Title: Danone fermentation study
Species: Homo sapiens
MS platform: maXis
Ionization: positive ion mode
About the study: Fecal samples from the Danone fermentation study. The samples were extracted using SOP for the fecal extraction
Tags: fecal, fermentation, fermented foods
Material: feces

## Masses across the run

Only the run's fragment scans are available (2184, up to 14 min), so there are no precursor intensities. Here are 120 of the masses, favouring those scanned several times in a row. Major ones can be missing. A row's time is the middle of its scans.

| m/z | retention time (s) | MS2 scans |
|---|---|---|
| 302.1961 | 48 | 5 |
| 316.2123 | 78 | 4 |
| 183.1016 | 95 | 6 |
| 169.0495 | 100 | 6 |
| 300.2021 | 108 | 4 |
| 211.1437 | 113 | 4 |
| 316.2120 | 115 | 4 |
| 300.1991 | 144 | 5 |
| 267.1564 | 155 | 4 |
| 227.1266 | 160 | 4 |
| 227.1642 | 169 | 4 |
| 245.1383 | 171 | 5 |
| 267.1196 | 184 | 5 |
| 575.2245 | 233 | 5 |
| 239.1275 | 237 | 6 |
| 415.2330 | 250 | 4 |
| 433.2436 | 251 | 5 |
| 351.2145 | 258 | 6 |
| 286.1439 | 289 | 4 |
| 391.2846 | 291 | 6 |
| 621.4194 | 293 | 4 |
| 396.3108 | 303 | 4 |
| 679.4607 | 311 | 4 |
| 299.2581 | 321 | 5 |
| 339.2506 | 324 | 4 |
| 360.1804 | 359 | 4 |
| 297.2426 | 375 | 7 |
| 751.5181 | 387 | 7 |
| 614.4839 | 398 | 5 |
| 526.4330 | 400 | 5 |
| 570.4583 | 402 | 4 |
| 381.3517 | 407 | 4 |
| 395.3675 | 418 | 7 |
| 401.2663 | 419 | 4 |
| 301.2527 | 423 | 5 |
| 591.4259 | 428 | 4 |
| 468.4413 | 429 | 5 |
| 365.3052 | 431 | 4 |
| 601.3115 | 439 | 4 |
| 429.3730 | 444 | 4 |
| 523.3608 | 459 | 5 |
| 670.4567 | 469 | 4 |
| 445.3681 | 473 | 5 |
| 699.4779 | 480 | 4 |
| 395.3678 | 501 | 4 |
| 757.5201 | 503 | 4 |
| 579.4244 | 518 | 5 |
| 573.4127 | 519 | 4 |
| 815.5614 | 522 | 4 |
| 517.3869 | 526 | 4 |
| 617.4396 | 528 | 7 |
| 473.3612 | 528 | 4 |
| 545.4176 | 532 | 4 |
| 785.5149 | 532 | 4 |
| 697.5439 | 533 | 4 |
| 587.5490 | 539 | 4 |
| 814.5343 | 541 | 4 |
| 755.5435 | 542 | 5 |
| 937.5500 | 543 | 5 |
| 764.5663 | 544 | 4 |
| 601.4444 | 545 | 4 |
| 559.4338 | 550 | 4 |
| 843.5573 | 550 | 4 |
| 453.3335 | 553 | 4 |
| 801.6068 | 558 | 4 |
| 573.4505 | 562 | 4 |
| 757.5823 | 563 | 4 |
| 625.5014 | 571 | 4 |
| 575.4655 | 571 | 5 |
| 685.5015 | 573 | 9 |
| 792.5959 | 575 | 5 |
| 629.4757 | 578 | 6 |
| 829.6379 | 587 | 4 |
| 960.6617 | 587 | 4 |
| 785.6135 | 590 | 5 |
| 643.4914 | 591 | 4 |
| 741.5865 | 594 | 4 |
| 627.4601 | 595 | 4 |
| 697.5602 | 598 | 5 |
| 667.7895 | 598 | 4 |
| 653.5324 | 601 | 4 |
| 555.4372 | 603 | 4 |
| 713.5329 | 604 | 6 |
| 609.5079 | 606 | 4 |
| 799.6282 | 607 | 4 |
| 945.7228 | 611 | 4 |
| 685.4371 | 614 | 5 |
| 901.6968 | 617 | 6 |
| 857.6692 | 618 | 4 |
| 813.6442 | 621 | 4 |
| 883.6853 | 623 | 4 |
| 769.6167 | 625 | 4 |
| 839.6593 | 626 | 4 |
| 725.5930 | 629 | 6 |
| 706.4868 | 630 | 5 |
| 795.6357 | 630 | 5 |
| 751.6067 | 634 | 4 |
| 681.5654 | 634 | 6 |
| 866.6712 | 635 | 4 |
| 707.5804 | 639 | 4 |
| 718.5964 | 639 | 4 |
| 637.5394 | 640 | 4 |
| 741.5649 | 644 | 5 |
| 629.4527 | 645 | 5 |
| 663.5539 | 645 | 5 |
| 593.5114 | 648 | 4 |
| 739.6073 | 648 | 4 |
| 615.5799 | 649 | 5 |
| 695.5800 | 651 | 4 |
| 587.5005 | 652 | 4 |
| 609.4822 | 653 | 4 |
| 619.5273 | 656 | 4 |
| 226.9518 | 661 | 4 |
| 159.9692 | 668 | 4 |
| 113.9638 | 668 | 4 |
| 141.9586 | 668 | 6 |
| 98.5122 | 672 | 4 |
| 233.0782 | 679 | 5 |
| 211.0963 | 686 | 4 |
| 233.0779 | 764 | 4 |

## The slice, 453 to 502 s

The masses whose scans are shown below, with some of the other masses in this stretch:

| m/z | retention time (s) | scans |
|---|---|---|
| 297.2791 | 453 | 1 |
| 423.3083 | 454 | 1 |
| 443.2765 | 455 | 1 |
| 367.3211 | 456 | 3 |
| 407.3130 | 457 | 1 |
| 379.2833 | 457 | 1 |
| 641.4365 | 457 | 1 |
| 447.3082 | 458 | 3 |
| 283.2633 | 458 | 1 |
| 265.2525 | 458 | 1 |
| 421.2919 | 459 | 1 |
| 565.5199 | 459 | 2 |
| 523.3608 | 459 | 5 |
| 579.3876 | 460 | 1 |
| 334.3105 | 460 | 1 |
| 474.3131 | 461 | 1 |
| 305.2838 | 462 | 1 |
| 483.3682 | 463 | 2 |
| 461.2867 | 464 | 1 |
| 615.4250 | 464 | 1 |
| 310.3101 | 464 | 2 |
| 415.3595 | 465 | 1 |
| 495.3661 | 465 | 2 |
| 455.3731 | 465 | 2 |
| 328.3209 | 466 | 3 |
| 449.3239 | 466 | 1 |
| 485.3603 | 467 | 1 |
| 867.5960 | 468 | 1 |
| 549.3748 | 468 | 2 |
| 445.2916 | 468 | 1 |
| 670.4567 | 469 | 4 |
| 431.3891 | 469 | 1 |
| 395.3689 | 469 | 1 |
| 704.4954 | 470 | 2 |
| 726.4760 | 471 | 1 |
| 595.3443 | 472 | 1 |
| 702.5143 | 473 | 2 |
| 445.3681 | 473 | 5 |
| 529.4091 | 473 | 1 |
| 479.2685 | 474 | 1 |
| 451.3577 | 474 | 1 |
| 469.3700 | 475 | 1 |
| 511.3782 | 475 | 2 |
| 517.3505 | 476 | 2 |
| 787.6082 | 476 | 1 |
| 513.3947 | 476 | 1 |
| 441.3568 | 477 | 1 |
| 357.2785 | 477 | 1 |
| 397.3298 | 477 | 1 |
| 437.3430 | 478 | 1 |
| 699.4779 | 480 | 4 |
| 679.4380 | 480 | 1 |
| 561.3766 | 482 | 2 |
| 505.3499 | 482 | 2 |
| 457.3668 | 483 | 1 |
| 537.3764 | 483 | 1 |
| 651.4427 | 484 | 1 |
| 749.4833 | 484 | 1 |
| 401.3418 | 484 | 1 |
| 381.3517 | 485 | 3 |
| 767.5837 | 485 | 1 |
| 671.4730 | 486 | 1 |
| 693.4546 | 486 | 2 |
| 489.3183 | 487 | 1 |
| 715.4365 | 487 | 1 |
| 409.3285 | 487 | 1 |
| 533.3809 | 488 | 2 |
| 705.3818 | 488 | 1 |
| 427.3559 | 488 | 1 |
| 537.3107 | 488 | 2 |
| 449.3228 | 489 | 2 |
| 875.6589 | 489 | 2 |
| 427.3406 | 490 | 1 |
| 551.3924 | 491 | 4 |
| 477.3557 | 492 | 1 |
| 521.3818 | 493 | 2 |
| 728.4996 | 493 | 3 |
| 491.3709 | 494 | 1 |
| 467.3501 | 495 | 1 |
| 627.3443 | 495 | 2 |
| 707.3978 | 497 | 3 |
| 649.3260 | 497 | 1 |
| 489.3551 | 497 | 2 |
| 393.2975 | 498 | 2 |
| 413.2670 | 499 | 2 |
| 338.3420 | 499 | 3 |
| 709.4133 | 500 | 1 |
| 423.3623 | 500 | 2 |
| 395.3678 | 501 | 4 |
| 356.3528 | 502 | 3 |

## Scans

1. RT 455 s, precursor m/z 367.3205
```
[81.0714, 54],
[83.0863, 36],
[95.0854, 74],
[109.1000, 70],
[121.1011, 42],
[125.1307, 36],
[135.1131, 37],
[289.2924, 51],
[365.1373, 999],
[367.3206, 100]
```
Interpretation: Ion formula probably C23H43O3+. Another ion of the same compound would help confirm this. Some main peaks are unassigned, so the spectrum may be mixed.

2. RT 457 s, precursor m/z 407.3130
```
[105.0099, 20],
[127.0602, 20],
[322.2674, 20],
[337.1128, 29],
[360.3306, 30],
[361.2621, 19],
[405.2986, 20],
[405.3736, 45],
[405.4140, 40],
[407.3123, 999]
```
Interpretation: No confident match or formula.

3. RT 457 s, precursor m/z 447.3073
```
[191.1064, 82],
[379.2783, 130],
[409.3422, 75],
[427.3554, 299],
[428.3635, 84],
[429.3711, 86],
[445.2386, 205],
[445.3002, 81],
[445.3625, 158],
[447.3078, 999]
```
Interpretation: Ion formula probably C25H44NaO5+. This scan alone may not settle the call.

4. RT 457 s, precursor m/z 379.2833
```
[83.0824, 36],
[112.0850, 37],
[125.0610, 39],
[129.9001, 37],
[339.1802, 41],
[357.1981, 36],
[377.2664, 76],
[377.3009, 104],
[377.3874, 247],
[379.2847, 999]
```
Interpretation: No confident match or formula.

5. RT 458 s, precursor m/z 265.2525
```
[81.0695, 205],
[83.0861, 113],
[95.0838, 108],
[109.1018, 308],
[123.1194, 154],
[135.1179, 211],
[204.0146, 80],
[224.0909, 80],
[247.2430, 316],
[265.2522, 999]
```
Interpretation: Likely formula C18H32O ([M+H]+, ion C18H33O+).

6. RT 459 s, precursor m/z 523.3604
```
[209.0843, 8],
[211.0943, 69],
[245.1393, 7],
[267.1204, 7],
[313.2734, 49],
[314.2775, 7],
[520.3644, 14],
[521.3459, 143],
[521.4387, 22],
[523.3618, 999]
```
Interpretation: Ion formula probably C28H52NaO7+.

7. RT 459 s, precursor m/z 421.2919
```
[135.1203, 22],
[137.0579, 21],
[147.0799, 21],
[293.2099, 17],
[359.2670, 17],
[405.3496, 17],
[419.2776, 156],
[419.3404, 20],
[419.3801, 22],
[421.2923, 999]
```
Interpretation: Ion formula probably C23H42NaO5+. Another ion of the same compound would help confirm this.

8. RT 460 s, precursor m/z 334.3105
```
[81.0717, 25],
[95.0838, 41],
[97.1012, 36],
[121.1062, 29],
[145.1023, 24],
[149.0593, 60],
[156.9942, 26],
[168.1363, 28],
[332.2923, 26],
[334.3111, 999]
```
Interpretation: Ion formula probably C22H40NO+.

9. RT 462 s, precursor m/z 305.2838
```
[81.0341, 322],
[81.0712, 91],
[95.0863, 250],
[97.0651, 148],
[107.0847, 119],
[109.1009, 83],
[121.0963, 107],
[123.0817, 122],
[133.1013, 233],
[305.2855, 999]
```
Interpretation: The ion is C21H37O+. Estimated probability 0.98.
Annotated peaks:
- 81.0341: C5H5O+
- 95.0863: C7H11+
- 97.0651: C6H9O+
- 107.0847: C8H11+
- 109.1009: C8H13+
- 133.1013: C10H13+
- 305.2855: C21H37O+ precursor

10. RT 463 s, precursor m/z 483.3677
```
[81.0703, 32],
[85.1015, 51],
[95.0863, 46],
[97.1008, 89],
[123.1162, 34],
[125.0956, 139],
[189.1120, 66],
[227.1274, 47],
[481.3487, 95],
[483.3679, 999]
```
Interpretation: Small ions: 97.1008 C7H13+, 85.1015 C6H13+, 81.0703 C6H9+.

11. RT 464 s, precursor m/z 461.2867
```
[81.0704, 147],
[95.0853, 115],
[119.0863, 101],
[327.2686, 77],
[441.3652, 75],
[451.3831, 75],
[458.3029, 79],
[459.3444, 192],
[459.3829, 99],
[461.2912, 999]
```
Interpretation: Small ions: 95.0853 C7H11+, 81.0704 C6H9+.

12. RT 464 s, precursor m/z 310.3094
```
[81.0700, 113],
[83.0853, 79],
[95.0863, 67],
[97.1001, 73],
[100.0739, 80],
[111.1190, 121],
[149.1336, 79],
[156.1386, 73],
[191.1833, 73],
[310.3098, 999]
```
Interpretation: The ion is C20H40NO+. This scan alone may not settle the call.

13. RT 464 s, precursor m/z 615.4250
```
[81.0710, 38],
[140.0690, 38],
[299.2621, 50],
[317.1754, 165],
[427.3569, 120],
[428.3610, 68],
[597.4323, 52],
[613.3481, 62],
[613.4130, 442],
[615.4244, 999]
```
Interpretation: Ion formula probably C37H59O7+.

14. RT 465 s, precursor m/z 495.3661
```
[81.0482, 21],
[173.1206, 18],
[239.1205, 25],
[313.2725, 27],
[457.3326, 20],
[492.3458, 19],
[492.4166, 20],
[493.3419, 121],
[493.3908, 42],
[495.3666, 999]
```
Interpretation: The ion is C27H52NaO6+. Another ion of the same compound would help confirm this.

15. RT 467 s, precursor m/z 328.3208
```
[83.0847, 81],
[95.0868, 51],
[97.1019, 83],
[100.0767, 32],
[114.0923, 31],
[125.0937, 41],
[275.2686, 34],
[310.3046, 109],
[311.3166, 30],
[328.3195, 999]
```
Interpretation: The ion is C20H42NO2+.

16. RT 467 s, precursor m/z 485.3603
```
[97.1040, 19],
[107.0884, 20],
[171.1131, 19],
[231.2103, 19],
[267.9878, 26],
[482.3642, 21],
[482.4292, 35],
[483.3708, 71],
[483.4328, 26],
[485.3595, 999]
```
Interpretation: Small ions: 171.1131 C8H15N2O2+.

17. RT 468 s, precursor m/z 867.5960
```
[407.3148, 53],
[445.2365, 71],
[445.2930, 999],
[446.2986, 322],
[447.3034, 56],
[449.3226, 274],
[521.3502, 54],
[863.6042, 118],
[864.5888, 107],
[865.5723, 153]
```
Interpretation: The ion is C50H84NaO10+. Estimated probability 0.94.
Annotated peaks:
- 445.2930: C25H42NaO5+
- 449.3226: C25H46NaO5+

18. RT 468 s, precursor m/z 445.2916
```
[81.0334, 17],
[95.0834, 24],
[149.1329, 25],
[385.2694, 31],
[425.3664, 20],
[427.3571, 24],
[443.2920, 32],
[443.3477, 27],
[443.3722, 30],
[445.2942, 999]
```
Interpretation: Ion formula probably C25H42NaO5+. Another ion of the same compound would help confirm this.

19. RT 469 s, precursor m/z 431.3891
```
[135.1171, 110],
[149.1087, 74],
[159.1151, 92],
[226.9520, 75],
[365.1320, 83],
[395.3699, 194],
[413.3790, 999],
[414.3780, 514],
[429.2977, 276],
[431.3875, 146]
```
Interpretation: Ion formula probably C29H51O2+. Estimated probability 0.62.
Annotated peaks:
- 135.1171: C10H15+
- 413.3790: C29H49O+ (H2O lost)
- 431.3875: C29H51O2+ precursor

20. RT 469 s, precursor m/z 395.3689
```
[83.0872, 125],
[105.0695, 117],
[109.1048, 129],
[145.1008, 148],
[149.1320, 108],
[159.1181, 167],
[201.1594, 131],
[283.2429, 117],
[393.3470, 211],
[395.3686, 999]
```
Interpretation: Ion formula probably C29H47+. This scan alone may not settle the call.

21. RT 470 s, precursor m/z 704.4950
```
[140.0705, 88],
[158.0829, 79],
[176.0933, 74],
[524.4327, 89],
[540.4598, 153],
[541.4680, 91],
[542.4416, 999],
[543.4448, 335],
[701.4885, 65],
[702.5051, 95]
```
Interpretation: Neutral losses: C6H10O5 to 542.4416. Small ions: 140.0705 C7H10NO2+.

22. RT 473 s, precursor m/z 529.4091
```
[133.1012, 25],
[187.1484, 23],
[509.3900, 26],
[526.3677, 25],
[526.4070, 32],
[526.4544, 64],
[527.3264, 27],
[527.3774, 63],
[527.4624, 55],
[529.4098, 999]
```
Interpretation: Small ions: 133.1012 C10H13+.

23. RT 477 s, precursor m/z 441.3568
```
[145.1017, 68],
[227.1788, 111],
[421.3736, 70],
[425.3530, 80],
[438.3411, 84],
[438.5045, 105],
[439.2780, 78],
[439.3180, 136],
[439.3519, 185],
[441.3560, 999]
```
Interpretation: Small ions: 145.1017 C11H13+.

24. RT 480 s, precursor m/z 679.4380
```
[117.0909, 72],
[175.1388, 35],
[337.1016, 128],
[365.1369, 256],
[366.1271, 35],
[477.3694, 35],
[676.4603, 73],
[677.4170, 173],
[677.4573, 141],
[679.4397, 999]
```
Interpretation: Small ions: 117.0909 C6H13O2+.

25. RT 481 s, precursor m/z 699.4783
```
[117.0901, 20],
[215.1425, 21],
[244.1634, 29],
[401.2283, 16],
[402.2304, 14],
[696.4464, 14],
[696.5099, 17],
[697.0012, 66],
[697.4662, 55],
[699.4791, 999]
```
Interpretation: Ion formula probably C40H68NaO8+. Another ion of the same compound would help confirm this.

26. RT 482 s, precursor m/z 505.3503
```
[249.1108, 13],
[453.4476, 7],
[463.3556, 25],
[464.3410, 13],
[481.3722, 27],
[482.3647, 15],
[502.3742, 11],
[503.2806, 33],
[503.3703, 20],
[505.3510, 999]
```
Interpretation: Ion formula probably C28H50NaO6+. This scan alone may not settle the call.

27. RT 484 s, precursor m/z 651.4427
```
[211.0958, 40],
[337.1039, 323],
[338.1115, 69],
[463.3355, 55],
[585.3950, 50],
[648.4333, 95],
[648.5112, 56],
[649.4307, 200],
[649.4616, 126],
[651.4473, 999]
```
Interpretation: Unknown.

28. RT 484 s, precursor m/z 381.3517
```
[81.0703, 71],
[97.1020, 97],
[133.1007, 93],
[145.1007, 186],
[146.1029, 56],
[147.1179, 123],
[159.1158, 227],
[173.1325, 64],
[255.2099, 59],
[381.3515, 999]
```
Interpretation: Likely formula C28H48O2 ([M+H-2H2O]+, ion C28H45+). Estimated probability 0.79.
Annotated peaks:
- 81.0703: C6H9+
- 97.1020: C7H13+
- 133.1007: C10H13+
- 145.1007: C11H13+
- 147.1179: C11H15+
- 173.1325: C13H17+
- 381.3515: C28H45+ precursor
Candidates for C28H48O2 [M+H-2H2O]+, with the chance of each:
- CC(C)C(C)CCC(C)C1CCC2C3C(O)C=C4CC(O)CCC4(C)C3CCC12C: 0.10
- not listed: 0.90

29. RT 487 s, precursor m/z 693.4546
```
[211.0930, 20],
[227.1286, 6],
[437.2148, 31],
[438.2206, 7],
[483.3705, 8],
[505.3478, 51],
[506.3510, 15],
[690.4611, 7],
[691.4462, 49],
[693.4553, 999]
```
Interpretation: The ion is C37H66NaO10+. This scan alone may not settle the call.

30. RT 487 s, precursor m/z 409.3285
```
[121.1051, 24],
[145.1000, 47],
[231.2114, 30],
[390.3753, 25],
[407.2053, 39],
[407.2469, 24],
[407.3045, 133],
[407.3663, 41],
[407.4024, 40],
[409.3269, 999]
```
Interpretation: Unassigned.

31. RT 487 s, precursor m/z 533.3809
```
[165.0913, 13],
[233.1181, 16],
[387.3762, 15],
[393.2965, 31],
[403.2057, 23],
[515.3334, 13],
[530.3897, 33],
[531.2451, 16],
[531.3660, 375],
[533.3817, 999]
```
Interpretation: Ion formula probably C30H54NaO6+. Another ion of the same compound would help confirm this.

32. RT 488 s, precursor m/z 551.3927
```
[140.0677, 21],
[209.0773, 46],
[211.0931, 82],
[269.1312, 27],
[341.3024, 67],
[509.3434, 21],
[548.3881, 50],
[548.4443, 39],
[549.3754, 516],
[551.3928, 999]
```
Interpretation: Ion formula probably C32H55O7+. This scan alone may not settle the call.

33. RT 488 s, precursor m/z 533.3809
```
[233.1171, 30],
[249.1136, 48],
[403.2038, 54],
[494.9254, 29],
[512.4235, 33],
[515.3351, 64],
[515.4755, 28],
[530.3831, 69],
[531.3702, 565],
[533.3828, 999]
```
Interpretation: Ion formula probably C30H54NaO6+. Another ion of the same compound would help confirm this.

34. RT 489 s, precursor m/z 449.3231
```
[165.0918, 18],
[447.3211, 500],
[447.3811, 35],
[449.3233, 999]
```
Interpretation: Ion formula probably C25H46NaO5+. Another ion of the same compound would help confirm this.

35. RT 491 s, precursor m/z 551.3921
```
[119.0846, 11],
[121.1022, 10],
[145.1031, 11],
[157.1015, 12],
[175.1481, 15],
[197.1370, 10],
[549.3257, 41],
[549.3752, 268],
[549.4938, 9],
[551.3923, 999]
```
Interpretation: Ion formula probably C30H56NaO7+. This scan alone may not settle the call.

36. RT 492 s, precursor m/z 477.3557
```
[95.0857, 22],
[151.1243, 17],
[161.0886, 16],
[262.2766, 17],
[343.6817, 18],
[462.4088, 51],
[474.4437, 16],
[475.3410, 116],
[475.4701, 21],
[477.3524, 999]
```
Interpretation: Small ions: 95.0857 C7H11+.

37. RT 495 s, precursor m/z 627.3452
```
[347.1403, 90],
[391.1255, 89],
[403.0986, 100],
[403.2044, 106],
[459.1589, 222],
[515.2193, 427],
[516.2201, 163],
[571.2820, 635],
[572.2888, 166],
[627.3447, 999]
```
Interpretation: Likely formula C36H51O7P ([M+H]+, ion C36H52O7P+). Estimated probability 0.78.
Annotated peaks:
- 347.1403: C19H24O4P+
- 403.2044: C23H32O4P+
- 515.2193: C28H36O7P+
- 571.2820: C32H44O7P+ (C4H8 lost)
- 572.2888: C32H45O7P+•
- 627.3447: C36H52O7P+ precursor

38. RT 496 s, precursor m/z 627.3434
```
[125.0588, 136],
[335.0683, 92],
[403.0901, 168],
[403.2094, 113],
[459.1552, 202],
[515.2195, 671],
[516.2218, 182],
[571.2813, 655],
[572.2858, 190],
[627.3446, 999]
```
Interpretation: Likely formula C36H51O7P ([M+H]+, ion C36H52O7P+). Estimated probability 0.78.
Annotated peaks:
- 335.0683: C16H16O6P+
- 515.2195: C28H36O7P+
- 571.2813: C32H44O7P+ (C4H8 lost)
- 627.3446: C36H52O7P+ precursor

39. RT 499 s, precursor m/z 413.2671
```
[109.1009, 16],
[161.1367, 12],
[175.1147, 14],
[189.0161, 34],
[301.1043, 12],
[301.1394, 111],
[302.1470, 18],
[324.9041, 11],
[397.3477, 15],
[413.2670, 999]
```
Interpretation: Ion formula probably C24H38NaO4+.

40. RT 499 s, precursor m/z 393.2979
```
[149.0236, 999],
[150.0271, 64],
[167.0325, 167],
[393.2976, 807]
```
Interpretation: Likely formula C22H42O4 ([M+Na]+, ion C22H42NaO4+).

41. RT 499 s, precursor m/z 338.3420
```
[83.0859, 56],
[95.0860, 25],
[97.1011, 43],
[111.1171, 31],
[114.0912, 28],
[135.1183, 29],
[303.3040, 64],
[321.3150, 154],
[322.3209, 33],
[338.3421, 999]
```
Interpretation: Tentatively the lipid FA 22:1 amide (C22H43NO, [M+H]+). Estimated probability 0.51.
Annotated peaks:
- 83.0859: C6H11+
- 95.0860: C7H11+
- 97.1011: C7H13+
- 111.1171: C8H15+
- 114.0912: C6H12NO+
- 303.3040: C22H39+ (H2O + NH3 lost)
- 321.3150: C22H41O+ (NH3 lost)
- 338.3421: C22H44NO+ precursor

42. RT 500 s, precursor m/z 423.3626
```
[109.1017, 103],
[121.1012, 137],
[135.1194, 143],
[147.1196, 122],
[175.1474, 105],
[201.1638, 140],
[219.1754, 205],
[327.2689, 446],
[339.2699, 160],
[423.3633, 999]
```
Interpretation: Likely formula C30H46O ([M+H]+, ion C30H47O+). Estimated probability 0.82.
Annotated peaks:
- 109.1017: C8H13+
- 121.1012: C9H13+
- 175.1474: C13H19+
- 201.1638: C15H21+
- 219.1754: C15H23O+
- 327.2689: C23H35O+ (C7H12 lost)
- 423.3633: C30H47O+ precursor

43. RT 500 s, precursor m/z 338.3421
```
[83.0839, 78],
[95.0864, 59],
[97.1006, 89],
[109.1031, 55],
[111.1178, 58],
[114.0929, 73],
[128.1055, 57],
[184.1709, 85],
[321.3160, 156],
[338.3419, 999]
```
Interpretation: Probably FA 22:1 amide, C22H43NO, as [M+H]+.

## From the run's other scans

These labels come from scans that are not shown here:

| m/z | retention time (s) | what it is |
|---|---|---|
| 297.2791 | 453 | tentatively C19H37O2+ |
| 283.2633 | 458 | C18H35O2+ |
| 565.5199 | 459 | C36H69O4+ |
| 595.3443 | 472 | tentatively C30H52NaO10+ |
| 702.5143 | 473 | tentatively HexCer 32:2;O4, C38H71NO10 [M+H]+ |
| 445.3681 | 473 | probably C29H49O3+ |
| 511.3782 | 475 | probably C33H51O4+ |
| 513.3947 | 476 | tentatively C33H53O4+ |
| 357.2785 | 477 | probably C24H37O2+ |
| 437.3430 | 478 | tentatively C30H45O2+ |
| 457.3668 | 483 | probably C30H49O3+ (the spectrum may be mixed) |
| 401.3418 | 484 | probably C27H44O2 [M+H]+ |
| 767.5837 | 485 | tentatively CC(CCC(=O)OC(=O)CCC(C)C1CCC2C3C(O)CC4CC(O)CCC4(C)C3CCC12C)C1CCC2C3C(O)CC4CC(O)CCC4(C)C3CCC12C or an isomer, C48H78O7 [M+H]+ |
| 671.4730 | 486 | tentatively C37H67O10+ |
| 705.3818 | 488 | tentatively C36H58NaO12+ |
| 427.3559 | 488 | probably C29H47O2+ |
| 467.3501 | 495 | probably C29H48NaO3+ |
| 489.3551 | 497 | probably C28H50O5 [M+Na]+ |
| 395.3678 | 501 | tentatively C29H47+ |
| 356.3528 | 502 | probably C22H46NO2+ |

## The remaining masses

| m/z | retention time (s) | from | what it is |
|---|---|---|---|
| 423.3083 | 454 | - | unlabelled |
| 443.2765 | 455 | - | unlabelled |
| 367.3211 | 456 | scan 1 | tentatively C23H43O3+ (the spectrum may be mixed) |
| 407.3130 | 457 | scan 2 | unlabelled |
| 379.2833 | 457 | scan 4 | unlabelled |
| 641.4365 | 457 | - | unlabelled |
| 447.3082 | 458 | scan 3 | tentatively C25H44NaO5+ |
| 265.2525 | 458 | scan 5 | probably C18H32O [M+H]+ |
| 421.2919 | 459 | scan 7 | tentatively C23H42NaO5+ |
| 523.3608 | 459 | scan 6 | tentatively C28H52NaO7+ |
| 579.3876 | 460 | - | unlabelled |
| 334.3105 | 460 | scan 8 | tentatively C22H40NO+ |
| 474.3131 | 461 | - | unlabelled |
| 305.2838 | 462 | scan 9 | C21H37O+ |
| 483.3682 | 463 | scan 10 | unlabelled |
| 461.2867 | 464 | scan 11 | unlabelled |
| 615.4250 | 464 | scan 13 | tentatively C37H59O7+ |
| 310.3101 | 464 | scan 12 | probably C20H40NO+ |
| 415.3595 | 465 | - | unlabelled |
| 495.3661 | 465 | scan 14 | probably C27H52NaO6+ |
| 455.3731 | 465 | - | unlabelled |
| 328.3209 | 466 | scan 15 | probably C20H42NO2+ |
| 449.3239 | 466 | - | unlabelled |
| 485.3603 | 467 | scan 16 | unlabelled |
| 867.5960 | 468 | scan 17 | C50H84NaO10+ |
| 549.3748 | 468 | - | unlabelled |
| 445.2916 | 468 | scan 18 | tentatively C25H42NaO5+ |
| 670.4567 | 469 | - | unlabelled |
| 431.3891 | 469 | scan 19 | tentatively C29H51O2+ |
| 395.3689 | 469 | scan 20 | tentatively C29H47+ |
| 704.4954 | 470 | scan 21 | unlabelled |
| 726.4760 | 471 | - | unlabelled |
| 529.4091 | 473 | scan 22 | unlabelled |
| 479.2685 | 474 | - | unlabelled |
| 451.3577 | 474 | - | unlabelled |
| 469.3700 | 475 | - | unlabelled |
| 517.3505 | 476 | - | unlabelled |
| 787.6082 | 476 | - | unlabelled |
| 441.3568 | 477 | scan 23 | unlabelled |
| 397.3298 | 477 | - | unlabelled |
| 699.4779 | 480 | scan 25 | tentatively C40H68NaO8+ |
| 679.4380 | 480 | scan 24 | unlabelled |
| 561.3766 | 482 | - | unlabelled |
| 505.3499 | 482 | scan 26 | tentatively C28H50NaO6+ |
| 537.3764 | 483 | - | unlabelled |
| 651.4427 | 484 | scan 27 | unlabelled |
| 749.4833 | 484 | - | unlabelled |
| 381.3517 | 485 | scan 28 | probably C28H48O2 [M+H-2H2O]+ |
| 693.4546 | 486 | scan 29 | probably C37H66NaO10+ |
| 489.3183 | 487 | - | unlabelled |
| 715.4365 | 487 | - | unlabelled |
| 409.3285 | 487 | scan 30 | unlabelled |
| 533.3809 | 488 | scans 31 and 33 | tentatively C30H54NaO6+ |
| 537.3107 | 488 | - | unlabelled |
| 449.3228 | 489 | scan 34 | tentatively C25H46NaO5+ |
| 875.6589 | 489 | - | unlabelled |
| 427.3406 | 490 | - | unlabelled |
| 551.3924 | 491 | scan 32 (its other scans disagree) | tentatively C32H55O7+ |
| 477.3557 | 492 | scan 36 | unlabelled |
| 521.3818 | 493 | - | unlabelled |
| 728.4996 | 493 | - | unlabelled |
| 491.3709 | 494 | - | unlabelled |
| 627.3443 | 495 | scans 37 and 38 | probably C36H51O7P [M+H]+ |
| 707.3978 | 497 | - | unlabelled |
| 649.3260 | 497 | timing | probably [M+Na]+ of the molecule that gives 627.3443 (C36H51O7P) |
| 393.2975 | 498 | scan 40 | probably C22H42O4 [M+Na]+ |
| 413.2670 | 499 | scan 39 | tentatively C24H38NaO4+ |
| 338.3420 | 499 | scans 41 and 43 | likely FA 22:1 amide, C22H43NO [M+H]+, usually a lab contaminant |
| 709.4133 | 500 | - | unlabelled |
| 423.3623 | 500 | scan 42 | probably C30H46O [M+H]+ |

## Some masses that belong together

- At 495 s, 2 masses probably come from one molecule, C36H51O7P: 627.3443 [M+H]+ and 649.3260 [M+Na]+.